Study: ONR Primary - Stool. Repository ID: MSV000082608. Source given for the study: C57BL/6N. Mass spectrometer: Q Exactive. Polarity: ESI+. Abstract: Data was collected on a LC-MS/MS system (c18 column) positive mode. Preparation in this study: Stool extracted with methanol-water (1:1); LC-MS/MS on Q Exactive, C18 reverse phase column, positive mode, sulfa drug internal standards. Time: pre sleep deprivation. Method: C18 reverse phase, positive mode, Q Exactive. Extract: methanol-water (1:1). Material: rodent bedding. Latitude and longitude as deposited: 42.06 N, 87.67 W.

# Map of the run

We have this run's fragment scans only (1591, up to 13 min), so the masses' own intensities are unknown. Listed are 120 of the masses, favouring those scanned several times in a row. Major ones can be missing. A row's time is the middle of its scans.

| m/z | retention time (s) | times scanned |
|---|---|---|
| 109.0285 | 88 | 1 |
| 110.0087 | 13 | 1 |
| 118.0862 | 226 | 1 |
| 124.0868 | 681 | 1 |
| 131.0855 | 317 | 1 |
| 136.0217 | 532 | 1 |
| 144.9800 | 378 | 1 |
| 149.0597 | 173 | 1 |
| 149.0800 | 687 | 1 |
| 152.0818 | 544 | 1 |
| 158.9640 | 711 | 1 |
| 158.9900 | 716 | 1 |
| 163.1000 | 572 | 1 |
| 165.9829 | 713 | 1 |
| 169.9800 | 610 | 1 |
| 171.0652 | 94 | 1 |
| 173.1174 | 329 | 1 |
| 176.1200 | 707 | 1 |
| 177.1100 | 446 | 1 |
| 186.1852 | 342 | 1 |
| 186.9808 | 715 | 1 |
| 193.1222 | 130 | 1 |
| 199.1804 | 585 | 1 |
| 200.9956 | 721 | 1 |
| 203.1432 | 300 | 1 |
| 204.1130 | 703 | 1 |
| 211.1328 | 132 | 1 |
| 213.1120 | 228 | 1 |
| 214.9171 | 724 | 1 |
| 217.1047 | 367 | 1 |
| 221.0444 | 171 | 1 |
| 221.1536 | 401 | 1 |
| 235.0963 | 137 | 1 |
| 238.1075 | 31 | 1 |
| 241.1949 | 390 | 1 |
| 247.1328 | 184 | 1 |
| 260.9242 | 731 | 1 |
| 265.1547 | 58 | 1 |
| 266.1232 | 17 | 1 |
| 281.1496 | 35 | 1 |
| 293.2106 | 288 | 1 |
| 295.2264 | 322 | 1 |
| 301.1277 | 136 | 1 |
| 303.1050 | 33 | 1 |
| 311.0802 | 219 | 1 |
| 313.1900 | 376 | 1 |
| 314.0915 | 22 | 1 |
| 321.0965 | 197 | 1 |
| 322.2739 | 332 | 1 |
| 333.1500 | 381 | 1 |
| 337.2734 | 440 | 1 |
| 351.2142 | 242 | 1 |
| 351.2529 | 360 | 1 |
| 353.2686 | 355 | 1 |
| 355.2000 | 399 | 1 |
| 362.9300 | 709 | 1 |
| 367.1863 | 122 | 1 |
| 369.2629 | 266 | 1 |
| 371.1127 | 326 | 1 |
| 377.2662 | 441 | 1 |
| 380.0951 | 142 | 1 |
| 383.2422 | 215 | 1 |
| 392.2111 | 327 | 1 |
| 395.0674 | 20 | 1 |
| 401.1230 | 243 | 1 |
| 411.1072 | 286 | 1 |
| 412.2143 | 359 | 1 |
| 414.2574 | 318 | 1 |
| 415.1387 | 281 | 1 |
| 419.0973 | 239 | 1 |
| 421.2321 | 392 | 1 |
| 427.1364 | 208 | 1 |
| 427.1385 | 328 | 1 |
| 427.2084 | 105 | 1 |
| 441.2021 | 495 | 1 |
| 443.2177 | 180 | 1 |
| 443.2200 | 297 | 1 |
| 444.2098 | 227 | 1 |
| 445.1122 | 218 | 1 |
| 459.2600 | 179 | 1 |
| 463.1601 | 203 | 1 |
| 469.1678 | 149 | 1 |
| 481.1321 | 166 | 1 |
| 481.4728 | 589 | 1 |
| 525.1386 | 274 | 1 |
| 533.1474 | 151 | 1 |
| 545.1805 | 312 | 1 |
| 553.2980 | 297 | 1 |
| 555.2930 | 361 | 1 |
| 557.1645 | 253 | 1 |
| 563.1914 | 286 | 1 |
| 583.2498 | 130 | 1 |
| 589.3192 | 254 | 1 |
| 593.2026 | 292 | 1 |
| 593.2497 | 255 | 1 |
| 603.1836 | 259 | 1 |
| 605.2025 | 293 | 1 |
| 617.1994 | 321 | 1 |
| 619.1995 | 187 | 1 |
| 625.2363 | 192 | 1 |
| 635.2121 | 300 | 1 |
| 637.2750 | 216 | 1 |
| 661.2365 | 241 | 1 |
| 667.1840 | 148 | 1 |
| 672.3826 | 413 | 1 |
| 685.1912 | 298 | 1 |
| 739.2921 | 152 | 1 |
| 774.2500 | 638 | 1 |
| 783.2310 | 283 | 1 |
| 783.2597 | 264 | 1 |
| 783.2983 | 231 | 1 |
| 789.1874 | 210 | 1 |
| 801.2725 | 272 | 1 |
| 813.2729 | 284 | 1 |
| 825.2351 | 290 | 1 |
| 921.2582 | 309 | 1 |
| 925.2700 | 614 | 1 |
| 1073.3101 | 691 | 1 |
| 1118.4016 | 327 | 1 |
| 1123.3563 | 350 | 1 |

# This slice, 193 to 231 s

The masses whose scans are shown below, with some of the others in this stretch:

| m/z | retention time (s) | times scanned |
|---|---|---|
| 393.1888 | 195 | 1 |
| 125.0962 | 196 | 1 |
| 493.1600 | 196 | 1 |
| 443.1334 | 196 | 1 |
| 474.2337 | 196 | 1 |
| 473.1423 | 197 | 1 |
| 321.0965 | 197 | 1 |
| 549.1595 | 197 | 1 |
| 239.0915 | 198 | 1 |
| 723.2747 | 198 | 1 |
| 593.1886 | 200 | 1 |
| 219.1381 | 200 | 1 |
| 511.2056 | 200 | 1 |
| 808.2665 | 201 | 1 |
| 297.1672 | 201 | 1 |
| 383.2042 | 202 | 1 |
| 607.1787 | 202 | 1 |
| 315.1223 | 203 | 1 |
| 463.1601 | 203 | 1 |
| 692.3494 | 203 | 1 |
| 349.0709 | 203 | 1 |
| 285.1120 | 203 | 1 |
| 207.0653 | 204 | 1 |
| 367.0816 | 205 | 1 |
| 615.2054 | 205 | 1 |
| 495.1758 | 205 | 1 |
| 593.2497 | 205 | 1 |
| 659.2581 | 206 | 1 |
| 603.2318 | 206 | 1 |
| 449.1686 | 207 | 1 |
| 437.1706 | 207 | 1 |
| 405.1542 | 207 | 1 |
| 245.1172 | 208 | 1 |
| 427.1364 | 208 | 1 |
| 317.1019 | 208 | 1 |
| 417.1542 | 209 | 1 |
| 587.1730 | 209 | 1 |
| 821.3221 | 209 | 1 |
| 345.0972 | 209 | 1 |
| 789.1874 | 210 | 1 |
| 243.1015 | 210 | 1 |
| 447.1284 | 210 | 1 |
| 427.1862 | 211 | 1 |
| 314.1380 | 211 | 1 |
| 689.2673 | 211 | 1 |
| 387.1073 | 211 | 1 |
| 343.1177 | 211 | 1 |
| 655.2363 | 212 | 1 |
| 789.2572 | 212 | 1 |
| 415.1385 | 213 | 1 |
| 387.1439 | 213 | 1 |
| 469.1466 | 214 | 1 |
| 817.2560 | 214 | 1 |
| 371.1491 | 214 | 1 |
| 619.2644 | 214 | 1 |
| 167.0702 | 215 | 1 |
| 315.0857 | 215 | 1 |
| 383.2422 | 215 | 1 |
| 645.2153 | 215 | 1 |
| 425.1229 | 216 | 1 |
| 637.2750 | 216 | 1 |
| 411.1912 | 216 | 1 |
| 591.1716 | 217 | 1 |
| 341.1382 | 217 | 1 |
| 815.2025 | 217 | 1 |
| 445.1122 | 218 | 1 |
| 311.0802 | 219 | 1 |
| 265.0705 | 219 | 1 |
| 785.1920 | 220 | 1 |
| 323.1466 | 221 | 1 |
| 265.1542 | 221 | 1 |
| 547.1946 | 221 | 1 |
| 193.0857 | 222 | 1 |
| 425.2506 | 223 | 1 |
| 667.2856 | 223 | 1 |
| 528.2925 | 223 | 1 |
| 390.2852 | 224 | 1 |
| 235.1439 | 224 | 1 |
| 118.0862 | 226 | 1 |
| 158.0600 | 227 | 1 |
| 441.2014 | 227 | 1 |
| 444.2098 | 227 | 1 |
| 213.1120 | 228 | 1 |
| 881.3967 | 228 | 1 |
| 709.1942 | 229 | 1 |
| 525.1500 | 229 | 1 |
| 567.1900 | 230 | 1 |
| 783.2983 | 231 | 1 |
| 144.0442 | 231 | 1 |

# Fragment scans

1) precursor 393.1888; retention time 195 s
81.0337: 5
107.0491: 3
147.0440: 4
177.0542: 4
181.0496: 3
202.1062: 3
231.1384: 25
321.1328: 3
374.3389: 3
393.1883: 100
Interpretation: Low-mass fragments fit 107.0491 C7H7O+, 81.0337 C5H5O+. No confident formula. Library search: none.

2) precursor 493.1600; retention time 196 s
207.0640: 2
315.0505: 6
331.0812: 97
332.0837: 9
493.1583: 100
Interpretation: Formula candidates: C18H29N4O10S+ 0.11. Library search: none.

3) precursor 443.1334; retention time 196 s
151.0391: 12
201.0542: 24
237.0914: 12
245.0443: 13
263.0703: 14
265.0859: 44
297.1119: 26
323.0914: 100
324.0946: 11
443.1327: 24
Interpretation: Tentative composition C23H23O9+. Estimated probability 0.75.
Peaks:
  151.0391: C8H7O3+
  201.0542: C12H9O3+
  237.0914: C16H13O2+
  245.0443: C13H9O5+
  263.0703: C17H11O3+
  265.0859: C17H13O3+
  297.1119: C18H17O4+
  323.0914: C19H15O5+
  443.1327: precursor

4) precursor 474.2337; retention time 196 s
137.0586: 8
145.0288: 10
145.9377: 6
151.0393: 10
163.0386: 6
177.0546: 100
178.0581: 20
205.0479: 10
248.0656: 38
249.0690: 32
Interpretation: Tentative composition C22H36NO10+. Estimated probability 0.55.
Peaks:
  145.0288: C9H5O2+
  151.0393: C8H7O3+
  163.0386: C9H7O3+
  177.0546: C10H9O3+

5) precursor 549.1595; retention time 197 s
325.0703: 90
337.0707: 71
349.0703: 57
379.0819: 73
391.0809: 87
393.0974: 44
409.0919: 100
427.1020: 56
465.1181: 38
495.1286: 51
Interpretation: C26H29O13+; most likely C26H28O13 as [M+H]+. No structure assigned. Estimated probability 0.98.
Peaks:
  325.0703: C18H13O6+
  337.0707: C19H13O6+
  427.1020: C22H19O9+
  465.1181: C25H21O9+
  495.1286: C26H23O10+ (loss of 3 H2O)

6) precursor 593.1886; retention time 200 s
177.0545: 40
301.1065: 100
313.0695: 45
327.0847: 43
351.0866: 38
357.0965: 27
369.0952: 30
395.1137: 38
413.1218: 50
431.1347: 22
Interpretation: C28H33O14+; most likely C28H32O14 as [M+H]+. No structure assigned. Estimated probability 0.94. Class: Flavonoids.
Peaks:
  177.0545: C10H9O3+
  301.1065: C17H17O5+
  313.0695: C17H13O6+
  351.0866: C20H15O6+
  357.0965: C19H17O7+
  369.0952: C20H17O7+
  395.1137: C22H19O7+
  413.1218: C22H21O8+
  431.1347: C22H23O9+
Structure candidates for C28H32O14 [M+H]+, most likely first:
  0.18 COc1cc(-c2cc(=O)c3c(O)c(C4CC(O)C(O)C(C)O4)c(OC4OC(CO)C(O)C(O)C4O)cc3o2)ccc1O
  0.05 Torosaflavone B 3'-O-glucopyranoside, COc1ccc(-c2cc(=O)c3c(O)c(C4CC(O)C(O)C(C)O4)c(O)cc3o2)cc1OC1OC(CO)C(O)C(O)C1O
  0.77 other

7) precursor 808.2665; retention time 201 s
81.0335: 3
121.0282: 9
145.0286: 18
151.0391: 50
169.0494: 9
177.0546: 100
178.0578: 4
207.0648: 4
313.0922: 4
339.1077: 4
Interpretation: Tentative composition C37H46NO19+. Estimated probability 0.55.
Peaks:
  121.0282: C7H5O2+
  145.0286: C9H5O2+
  151.0391: C8H7O3+
  169.0494: C8H9O4+
  177.0546: C10H9O3+

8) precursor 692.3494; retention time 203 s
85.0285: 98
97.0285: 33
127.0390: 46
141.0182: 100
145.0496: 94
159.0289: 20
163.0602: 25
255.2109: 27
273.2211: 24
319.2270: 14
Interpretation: C32H54NO15+; most likely C32H50O15 as [M+NH4]+. No structure assigned. Estimated probability 0.93.
Peaks:
  85.0285: C4H5O2+
  97.0285: C5H5O2+
  127.0390: C6H7O3+
  141.0182: C6H5O4+
  145.0496: C6H9O4+
  159.0289: C6H7O5+
  163.0602: C6H11O5+
  255.2109: C19H27+
  273.2211: C19H29O+
  319.2270: C20H31O3+

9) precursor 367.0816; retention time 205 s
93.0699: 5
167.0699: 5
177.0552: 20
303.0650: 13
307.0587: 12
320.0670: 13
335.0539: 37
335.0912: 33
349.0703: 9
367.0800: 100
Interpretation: Tentative composition C20H15O7+. Estimated probability 0.83.
Peaks:
  177.0552: C10H9O3+
  303.0650: C19H11O4+ (loss of CH2O2 + H2O)
  307.0587: C18H11O5+ (loss of C2H4O2)
  320.0670: C19H12O5+•
  335.0539: C19H11O6+ (loss of CH4O)
  349.0703: C20H13O6+ (loss of H2O)
  367.0800: precursor

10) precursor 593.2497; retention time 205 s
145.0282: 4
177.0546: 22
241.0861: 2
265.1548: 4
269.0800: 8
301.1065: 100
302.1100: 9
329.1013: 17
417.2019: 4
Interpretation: C32H37N2O9+; most likely C32H36N2O9 as [M+H]+. No structure assigned. Estimated probability 0.97.
Peaks:
  177.0546: C10H9O3+
  269.0800: C16H13O4+
  301.1065: C17H17O5+
  329.1013: C18H17O6+
Structure candidates for C32H36N2O9 [M+H]+, most likely first:
  0.20 COc1cc(C=CC(=O)NCCCCNC(=O)C(=Cc2ccc(O)c(OC)c2)c2cc(OC)c(O)c(OC)c2)ccc1O (in silico)
  0.80 other

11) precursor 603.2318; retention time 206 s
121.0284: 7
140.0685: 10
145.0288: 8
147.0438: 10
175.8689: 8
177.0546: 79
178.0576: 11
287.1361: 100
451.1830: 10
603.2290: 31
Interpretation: Formula candidates: C31H36N2NaO9+ 0.21. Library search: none.

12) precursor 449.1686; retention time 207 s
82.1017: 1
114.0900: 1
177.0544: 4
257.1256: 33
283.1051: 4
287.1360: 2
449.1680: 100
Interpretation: C23H26N2NaO6+; most likely C23H26N2O6 as [M+Na]+. No structure assigned. This ion alone may not settle the call. Estimated probability 0.92.
Peaks:
  177.0544: C10H9O3+
  257.1256: C13H18N2NaO2+
  283.1051: C14H16N2NaO3+
  287.1360: C14H20N2NaO3+
  449.1680: precursor

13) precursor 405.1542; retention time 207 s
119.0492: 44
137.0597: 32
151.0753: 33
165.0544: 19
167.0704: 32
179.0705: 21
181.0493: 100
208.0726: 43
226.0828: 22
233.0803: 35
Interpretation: C21H25O8+; most likely C21H24O8 as [M+H]+. No structure assigned. Estimated probability 0.89.
Peaks:
  119.0492: C8H7O+
  137.0597: C8H9O2+
  151.0753: C9H11O2+
  165.0544: C9H9O3+
  167.0704: C9H11O3+
  179.0705: C10H11O3+
  181.0493: C9H9O4+
  208.0726: C11H12O4+•
  226.0828: C11H14O5+•
  233.0803: C13H13O4+
Structure candidates for C21H24O8 [M+H]+, most likely first:
  0.14 COc1cc(C=CCO)ccc1OC(CO)C(=O)c1cc(OC)c(O)c(OC)c1 (in silico)
  0.86 other

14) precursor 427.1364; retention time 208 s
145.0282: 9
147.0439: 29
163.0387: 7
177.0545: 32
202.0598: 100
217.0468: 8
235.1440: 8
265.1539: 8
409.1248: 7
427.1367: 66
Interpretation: Elutes with scan 13, and together they fit one molecule, C21H24O8, as [M+H]+ there and [M+Na]+ here. So this ion is probably C21H24NaO8+.
Peaks:
  145.0282: C9H5O2+
  147.0439: C9H7O2+
  163.0387: C9H7O3+
  177.0545: C10H9O3+
  202.0598: C10H11NaO3+•
  217.0468: C10H10NaO4+
  409.1248: C21H22NaO7+ (loss of H2O)
  427.1367: precursor
Structure candidates for C21H24O8 [M+Na]+, most likely first:
  0.14 COc1cc(C=CCO)ccc1OC(CO)C(=O)c1cc(OC)c(O)c(OC)c1 (in silico)
  0.86 other

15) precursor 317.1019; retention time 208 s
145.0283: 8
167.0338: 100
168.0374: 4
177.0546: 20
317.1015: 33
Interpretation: C17H17O6+; most likely C17H16O6 as [M+H]+. No structure assigned. Estimated probability 0.99.
Peaks:
  145.0283: C9H5O2+
  167.0338: C8H7O4+
  177.0546: C10H9O3+
  317.1015: precursor

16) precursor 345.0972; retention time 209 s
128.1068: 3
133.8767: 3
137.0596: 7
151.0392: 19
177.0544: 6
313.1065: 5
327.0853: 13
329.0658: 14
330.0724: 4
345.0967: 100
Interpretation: C18H17O7+; most likely C18H16O7 as [M+H]+. No structure assigned. Estimated probability 0.90.
Peaks:
  137.0596: C8H9O2+
  151.0392: C8H7O3+
  177.0544: C10H9O3+
  327.0853: C18H15O6+ (loss of H2O)
  329.0658: C17H13O7+ (loss of CH4)
  330.0724: C17H14O7+•
  345.0967: precursor

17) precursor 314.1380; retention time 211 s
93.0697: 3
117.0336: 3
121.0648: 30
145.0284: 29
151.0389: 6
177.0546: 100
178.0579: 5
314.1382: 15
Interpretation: Ion formula C18H20NO4+; adduct and structure open. Estimated probability 1.00. Class: Phenols.
Peaks:
  121.0648: C8H9O+
  145.0284: C9H5O2+
  151.0389: C8H7O3+
  177.0546: C10H9O3+
  314.1382: precursor

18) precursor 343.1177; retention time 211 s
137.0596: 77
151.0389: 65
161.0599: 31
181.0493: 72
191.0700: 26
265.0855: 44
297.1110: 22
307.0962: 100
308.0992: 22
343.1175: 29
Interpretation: Ion formula C19H19O6+; adduct and structure open. Estimated probability 0.95.
Peaks:
  137.0596: C8H9O2+
  151.0389: C8H7O3+
  161.0599: C10H9O2+
  181.0493: C9H9O4+
  191.0700: C11H11O3+
  265.0855: C17H13O3+ (loss of C2H6O3)
  297.1110: C18H17O4+ (loss of CH2O2)
  307.0962: C19H15O4+ (loss of 2 H2O)
  343.1175: precursor

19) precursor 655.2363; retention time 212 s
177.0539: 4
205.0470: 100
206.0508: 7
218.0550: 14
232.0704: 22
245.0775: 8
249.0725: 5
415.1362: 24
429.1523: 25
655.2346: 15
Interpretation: C32H40NaO13+; most likely C32H40O13 as [M+Na]+. No structure assigned. Estimated probability 0.98.
Peaks:
  205.0470: C9H10NaO4+
  218.0550: C10H11NaO4+•
  232.0704: C11H13NaO4+•
  245.0775: C12H14NaO4+
  249.0725: C11H14NaO5+
  415.1362: C20H24NaO8+
  429.1523: C21H26NaO8+
  655.2346: precursor
Structure candidates for C32H40O13 [M+Na]+, most likely first:
  0.08 COc1cc(C(O)C(CO)Oc2c(OC)cc(C(O)C(CO)Oc3c(OC)cc(C=CCO)cc3OC)cc2OC)ccc1O (in silico)
  0.03 COc1cc(C(O)C(CO)Oc2c(OC)cc(C=CCO)cc2OC)ccc1OC(CO)C(O)c1cc(OC)c(O)c(OC)c1 (in silico)
  0.89 other

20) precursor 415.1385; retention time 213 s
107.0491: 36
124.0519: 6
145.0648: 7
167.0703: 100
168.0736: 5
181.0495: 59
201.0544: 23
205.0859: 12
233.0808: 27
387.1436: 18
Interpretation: Ion formula C22H23O8+; adduct and structure open. Estimated probability 0.99.
Peaks:
  107.0491: C7H7O+
  145.0648: C10H9O+
  167.0703: C9H11O3+
  181.0495: C9H9O4+
  201.0544: C12H9O3+
  205.0859: C12H13O3+
  233.0808: C13H13O4+
  387.1436: C21H23O7+ (loss of CO)

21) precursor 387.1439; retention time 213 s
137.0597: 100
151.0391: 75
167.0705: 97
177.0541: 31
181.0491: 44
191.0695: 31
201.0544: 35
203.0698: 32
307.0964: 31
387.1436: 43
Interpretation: Ion formula C21H23O7+; adduct and structure open. Estimated probability 0.99.
Peaks:
  137.0597: C8H9O2+
  151.0391: C8H7O3+
  167.0705: C9H11O3+
  177.0541: C10H9O3+
  181.0491: C9H9O4+
  191.0695: C11H11O3+
  201.0544: C12H9O3+
  203.0698: C12H11O3+
  307.0964: C19H15O4+
  387.1436: precursor

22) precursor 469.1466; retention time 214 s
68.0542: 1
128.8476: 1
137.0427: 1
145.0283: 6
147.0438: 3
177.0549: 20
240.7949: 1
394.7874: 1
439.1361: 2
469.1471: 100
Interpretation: Ion formula C25H25O9+; adduct and structure open. Estimated probability 0.99.
Peaks:
  145.0283: C9H5O2+
  147.0438: C9H7O2+
  177.0549: C10H9O3+
  469.1471: precursor

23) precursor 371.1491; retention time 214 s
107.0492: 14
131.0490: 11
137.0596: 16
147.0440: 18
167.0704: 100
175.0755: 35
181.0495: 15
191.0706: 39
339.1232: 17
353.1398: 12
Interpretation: Ion formula C21H23O6+; adduct and structure open. Estimated probability 0.99.
Peaks:
  107.0492: C7H7O+
  131.0490: C9H7O+
  137.0596: C8H9O2+
  147.0440: C9H7O2+
  167.0704: C9H11O3+
  175.0755: C11H11O2+
  181.0495: C9H9O4+
  191.0706: C11H11O3+
  339.1232: C20H19O5+ (loss of CH4O)
  353.1398: C21H21O5+ (loss of H2O)

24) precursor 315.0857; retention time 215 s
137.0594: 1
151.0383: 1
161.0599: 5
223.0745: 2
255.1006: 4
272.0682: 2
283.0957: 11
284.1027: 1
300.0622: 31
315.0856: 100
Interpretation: C17H15O6+; most likely C17H14O6 as [M+H]+. No structure assigned. Estimated probability 0.92.
Peaks:
  161.0599: C10H9O2+
  223.0745: C15H11O2+ (loss of C2H4O4)
  300.0622: C16H12O6+•
  315.0856: precursor

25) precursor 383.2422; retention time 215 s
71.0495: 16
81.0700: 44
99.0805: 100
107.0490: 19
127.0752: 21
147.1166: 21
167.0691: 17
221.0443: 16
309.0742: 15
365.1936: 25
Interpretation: Tentative composition C21H35O6+. Estimated probability 0.55.
Peaks:
  71.0495: C4H7O+
  81.0700: C6H9+
  99.0805: C6H11O+
  107.0490: C7H7O+
  127.0752: C7H11O2+
  147.1166: C11H15+
Structure candidates for C21H34O6 [M+H]+, most likely first:
  0.13 CCCOCC1OC2OC3(CCCCC3)OC2C2OC3(CCCCC3)OC12
  0.87 other

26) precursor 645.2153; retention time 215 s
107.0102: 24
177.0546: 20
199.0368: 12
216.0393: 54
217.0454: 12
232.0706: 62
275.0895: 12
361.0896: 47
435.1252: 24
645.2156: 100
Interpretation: C30H38NaO14+; most likely C30H38O14 as [M+Na]+. No structure assigned. Estimated probability 1.00.
Peaks:
  107.0102: C4H4NaO2+
  177.0546: C10H9O3+
  199.0368: C10H8NaO3+
  216.0393: C10H9NaO4+•
  232.0706: C11H13NaO4+•
  275.0895: C13H16NaO5+
  361.0896: C16H18NaO8+
  435.1252: C19H24NaO10+
  645.2156: precursor

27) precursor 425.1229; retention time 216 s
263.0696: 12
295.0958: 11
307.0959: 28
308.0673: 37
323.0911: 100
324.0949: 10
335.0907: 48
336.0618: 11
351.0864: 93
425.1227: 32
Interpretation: Ion formula C23H21O8+; adduct and structure open. Estimated probability 0.99.
Peaks:
  263.0696: C17H11O3+
  295.0958: C18H15O4+
  307.0959: C19H15O4+
  308.0673: C18H12O5+•
  323.0911: C19H15O5+
  335.0907: C20H15O5+ (loss of C3H6O3)
  336.0618: C19H12O6+•
  351.0864: C20H15O6+ (loss of C3H6O2)
  425.1227: precursor

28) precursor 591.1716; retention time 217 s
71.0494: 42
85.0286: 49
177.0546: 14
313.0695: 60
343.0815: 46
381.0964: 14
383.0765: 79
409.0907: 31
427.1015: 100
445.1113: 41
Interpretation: C28H31O14+; most likely C28H30O14 as [M+H]+. No structure assigned. Estimated probability 0.89.
Peaks:
  71.0494: C4H7O+
  85.0286: C4H5O2+
  177.0546: C10H9O3+
  313.0695: C17H13O6+
  343.0815: C18H15O7+
  381.0964: C21H17O7+
  383.0765: C20H15O8+
  409.0907: C22H17O8+
  427.1015: C22H19O9+
  445.1113: C22H21O10+
Structure candidates for C28H30O14 [M+H]+, most likely first:
  0.12 COc1cc(-c2cc(=O)c3c(O)c(C4OC(C)C(O)C(=O)C4OC4OC(C)C(O)C(O)C4O)c(O)cc3o2)ccc1O (in silico)
  0.88 other

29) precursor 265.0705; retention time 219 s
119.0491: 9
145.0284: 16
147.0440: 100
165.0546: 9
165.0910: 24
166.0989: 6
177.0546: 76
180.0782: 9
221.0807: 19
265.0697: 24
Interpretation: C13H13O6+; most likely C13H12O6 as [M+H]+. No structure assigned. Estimated probability 0.92.
Peaks:
  119.0491: C8H7O+
  145.0284: C9H5O2+
  147.0440: C9H7O2+
  165.0546: C9H9O3+
  165.0910: C10H13O2+ (loss of C3O4)
  177.0546: C10H9O3+ (loss of C3H4O3)
  221.0807: C12H13O4+ (loss of CO2)
  265.0697: precursor

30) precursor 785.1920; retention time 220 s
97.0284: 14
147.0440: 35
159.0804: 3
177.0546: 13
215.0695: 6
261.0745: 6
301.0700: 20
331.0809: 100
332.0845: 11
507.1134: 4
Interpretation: C37H37O19+; most likely C37H36O19 as [M+H]+. No structure assigned. Estimated probability 0.91.
Peaks:
  97.0284: C5H5O2+
  147.0440: C9H7O2+
  177.0546: C10H9O3+
  215.0695: C13H11O3+
  301.0700: C16H13O6+
  331.0809: C17H15O7+
  507.1134: C23H23O13+

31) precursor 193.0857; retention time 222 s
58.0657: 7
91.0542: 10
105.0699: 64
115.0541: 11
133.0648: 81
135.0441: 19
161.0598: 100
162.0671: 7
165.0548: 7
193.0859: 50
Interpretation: Sinapyl alcohol, C11H14O4, [M+H-H2O]+, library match (level 2). SMILES COc1cc(C=CCO)cc(OC)c1O A positional isomer or stereoisomer could give the same spectrum.
Peaks:
  91.0542: C7H7+ benzyl/tropylium
  105.0699: C8H9+ (loss of C3H4O3)
  115.0541: C9H7+ (loss of C2H6O3)
  133.0648: C9H9O+ (loss of C2H4O2)
  135.0441: C8H7O2+ (loss of C3H6O)
  161.0598: C10H9O2+ (loss of CH4O)
  165.0548: C9H9O3+ (loss of C2H4)
  193.0859: precursor

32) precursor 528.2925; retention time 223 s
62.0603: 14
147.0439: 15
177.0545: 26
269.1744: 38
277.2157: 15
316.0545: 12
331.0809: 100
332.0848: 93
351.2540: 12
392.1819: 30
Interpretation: Low-mass fragments fit 62.0603 C2H8NO+. No confident formula. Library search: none.

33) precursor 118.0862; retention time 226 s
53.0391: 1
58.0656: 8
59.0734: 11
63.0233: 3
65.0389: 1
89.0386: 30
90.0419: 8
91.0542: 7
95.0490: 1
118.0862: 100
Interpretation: Ion formula C5H12NO2+; adduct and structure open.

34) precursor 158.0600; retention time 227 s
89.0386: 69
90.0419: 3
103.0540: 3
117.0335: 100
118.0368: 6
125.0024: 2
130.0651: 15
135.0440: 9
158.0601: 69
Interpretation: Ion formula C10H8NO+; adduct and structure open. Estimated probability 0.98.
Peaks:
  89.0386: C7H5+ (loss of C3H3NO)
  117.0335: C8H5O+ (loss of C2H3N)
  130.0651: C9H8N+ (loss of CO)
  158.0601: precursor

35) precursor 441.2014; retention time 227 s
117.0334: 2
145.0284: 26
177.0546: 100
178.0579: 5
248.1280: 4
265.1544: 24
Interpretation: [M+H]+ of Diferuloyl putrescine (C24H28N2O6); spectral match. COc1cc(C=CC(=O)NCCCCNC(=O)C=Cc2ccc(O)c(OC)c2)ccc1O.
Peaks:
  117.0334: C8H5O+
  145.0284: C9H5O2+
  177.0546: C10H9O3+ feruloyl acylium
  248.1280: C14H18NO3+ (*CCCCNC(=O)C=Cc1ccc(O)c(OC)c1)
  265.1544: C14H21N2O3+ (*NCCCCNC(=O)C=Cc1ccc(O)c(OC)c1)

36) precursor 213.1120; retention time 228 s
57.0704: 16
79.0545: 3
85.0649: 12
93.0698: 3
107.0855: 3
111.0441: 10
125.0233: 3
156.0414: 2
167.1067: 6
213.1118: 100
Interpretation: C11H17O4+; most likely C11H16O4 as [M+H]+. No structure assigned. Estimated probability 0.99.
Peaks:
  57.0704: C4H9+
  79.0545: C6H7+
  85.0649: C5H9O+
  93.0698: C7H9+
  107.0855: C8H11+
  111.0441: C6H7O2+
  125.0233: C6H5O3+ (loss of C5H12O)
  156.0414: C7H8O4+•
  167.1067: C10H15O2+ (loss of CH2O2)
  213.1118: precursor
Structure candidates for C11H16O4 [M+H]+, most likely first:
  0.45 CCCCC(O)c1cc(OC)cc(=O)o1
  0.55 other

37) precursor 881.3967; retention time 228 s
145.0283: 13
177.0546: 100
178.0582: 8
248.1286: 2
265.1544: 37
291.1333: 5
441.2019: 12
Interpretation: Elutes with scan 35, and together they fit one molecule, C24H28N2O6, as [M+H]+ there and [2M+H]+ here. The ion is then C48H57N4O12+.
Peaks:
  145.0283: C9H5O2+
  177.0546: C10H9O3+
  265.1544: C14H21N2O3+
  291.1333: C15H19N2O4+
  441.2019: C24H29N2O6+

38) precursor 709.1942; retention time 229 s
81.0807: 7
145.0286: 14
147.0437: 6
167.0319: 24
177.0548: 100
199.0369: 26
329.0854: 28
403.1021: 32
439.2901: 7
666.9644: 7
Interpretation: C30H38NaO18+; most likely C30H38O18 as [M+Na]+. No structure assigned. Estimated probability 0.95.
Peaks:
  145.0286: C9H5O2+
  147.0437: C9H7O2+
  167.0319: C6H8NaO4+
  177.0548: C10H9O3+
  199.0369: C10H8NaO3+
  403.1021: C20H19O9+
Structure candidates for C30H38O18 [M+Na]+, most likely first:
  0.19 COc1cc(C=CC(=O)OC2C(O)C(CO)OC2(COC(C)=O)OC2OC(COC(C)=O)C(O)C(OC(C)=O)C2OC(C)=O)ccc1O
  0.17 COc1cc(C=CC(=O)OCC2OC(COC(C)=O)(OC3OC(COC(C)=O)C(OC(C)=O)C(O)C3OC(C)=O)C(O)C2O)ccc1O
  0.64 other

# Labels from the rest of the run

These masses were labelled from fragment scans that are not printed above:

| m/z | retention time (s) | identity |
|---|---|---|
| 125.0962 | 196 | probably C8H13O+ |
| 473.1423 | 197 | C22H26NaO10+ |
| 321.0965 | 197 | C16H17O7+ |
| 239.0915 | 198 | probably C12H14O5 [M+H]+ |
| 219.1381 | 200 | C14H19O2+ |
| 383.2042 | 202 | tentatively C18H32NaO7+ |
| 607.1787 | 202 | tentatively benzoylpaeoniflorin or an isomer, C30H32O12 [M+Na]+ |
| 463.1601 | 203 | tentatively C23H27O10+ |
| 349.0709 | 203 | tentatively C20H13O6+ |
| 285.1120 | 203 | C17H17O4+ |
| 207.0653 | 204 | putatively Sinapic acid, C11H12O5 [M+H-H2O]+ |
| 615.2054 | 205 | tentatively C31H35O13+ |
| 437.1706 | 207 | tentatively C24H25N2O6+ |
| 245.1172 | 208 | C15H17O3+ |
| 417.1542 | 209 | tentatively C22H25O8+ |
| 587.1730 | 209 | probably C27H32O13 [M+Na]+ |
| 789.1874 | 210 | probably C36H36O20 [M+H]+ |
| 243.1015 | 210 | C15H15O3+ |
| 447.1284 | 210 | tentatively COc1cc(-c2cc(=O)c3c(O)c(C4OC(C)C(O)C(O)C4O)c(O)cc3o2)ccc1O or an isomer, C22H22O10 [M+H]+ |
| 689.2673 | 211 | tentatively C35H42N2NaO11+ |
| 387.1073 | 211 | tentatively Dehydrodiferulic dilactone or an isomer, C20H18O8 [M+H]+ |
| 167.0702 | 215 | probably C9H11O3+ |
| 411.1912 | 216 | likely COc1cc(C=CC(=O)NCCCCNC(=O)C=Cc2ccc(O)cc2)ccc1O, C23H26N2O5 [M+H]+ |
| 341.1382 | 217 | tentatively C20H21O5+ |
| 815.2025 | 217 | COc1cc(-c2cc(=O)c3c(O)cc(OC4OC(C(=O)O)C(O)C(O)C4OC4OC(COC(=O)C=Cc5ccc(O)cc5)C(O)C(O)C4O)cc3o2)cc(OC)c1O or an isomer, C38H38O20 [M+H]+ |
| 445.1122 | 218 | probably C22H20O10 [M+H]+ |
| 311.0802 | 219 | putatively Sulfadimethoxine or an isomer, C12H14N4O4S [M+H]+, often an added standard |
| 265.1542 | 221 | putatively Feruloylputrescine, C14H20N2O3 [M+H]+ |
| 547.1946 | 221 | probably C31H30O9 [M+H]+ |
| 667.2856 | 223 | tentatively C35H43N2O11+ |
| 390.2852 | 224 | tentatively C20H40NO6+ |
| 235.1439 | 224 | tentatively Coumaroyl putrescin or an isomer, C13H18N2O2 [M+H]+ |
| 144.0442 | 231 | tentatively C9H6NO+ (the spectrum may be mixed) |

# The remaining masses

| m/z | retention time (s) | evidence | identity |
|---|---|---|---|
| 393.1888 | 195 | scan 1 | not assigned |
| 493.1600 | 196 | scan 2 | not assigned |
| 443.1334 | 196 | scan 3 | tentatively C23H23O9+ |
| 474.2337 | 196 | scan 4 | tentatively C22H36NO10+ |
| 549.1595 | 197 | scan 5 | probably C26H28O13 [M+H]+ |
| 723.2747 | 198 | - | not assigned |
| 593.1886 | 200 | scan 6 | probably C28H32O14 [M+H]+ |
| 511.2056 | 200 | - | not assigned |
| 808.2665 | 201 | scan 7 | tentatively C37H46NO19+ |
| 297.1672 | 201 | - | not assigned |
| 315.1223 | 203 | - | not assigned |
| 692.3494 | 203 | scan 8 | probably C32H50O15 [M+NH4]+ |
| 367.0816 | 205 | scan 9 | tentatively C20H15O7+ |
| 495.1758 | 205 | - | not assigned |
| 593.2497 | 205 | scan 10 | probably C32H36N2O9 [M+H]+ |
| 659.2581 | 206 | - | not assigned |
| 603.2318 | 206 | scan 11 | not assigned |
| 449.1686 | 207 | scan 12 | probably C23H26N2O6 [M+Na]+ |
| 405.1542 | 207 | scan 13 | probably C21H24O8 [M+H]+ |
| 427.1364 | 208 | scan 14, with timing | probably [M+Na]+ of the molecule that gives 405.1542 (C21H24O8) |
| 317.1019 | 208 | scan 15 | probably C17H16O6 [M+H]+ |
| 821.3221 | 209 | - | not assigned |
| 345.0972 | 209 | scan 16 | probably C18H16O7 [M+H]+ |
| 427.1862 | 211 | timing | probably [M+H]+ of the molecule that gives 449.1686 (C23H26N2O6) |
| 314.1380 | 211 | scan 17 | C18H20NO4+ |
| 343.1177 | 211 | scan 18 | C19H19O6+ |
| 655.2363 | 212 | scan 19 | probably C32H40O13 [M+Na]+ |
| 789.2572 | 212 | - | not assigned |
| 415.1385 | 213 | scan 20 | C22H23O8+ |
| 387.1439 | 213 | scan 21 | C21H23O7+ |
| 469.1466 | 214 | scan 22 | C25H25O9+ |
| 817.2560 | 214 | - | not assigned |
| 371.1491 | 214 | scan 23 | C21H23O6+ |
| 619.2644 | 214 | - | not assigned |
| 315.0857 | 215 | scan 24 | probably C17H14O6 [M+H]+ |
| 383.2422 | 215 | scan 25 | tentatively C21H35O6+ |
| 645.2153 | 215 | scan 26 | probably C30H38O14 [M+Na]+ |
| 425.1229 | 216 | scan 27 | C23H21O8+ |
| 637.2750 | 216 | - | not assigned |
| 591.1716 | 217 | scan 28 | probably C28H30O14 [M+H]+ |
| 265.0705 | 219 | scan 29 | probably C13H12O6 [M+H]+ |
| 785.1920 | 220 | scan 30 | probably C37H36O19 [M+H]+ |
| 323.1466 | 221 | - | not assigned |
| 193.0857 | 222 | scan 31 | putatively Sinapyl alcohol, C11H14O4 [M+H-H2O]+ |
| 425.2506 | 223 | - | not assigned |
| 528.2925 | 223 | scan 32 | not assigned |
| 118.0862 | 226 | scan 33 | probably C5H12NO2+ |
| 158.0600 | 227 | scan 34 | C10H8NO+ |
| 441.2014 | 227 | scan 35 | putatively Diferuloyl putrescine, C24H28N2O6 [M+H]+ |
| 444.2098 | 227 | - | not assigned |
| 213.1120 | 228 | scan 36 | probably C11H16O4 [M+H]+ |
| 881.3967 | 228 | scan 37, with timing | probably [2M+H]+ of the molecule that gives 441.2014 (putatively Diferuloyl putrescine) |
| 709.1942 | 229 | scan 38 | probably C30H38O18 [M+Na]+ |
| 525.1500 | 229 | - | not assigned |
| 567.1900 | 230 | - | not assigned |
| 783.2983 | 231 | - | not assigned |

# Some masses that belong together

- At 207 s, 2 masses probably come from one molecule, C23H26N2O6: 449.1686 [M+Na]+ and 427.1862 [M+H]+.
- At 207 s, 2 masses probably come from one molecule, C21H24O8: 405.1542 [M+H]+ and 427.1364 [M+Na]+.
- At 227 s, 2 masses probably come from one molecule, putatively Diferuloyl putrescine (C24H28N2O6): 441.2014 [M+H]+ and 881.3967 [2M+H]+.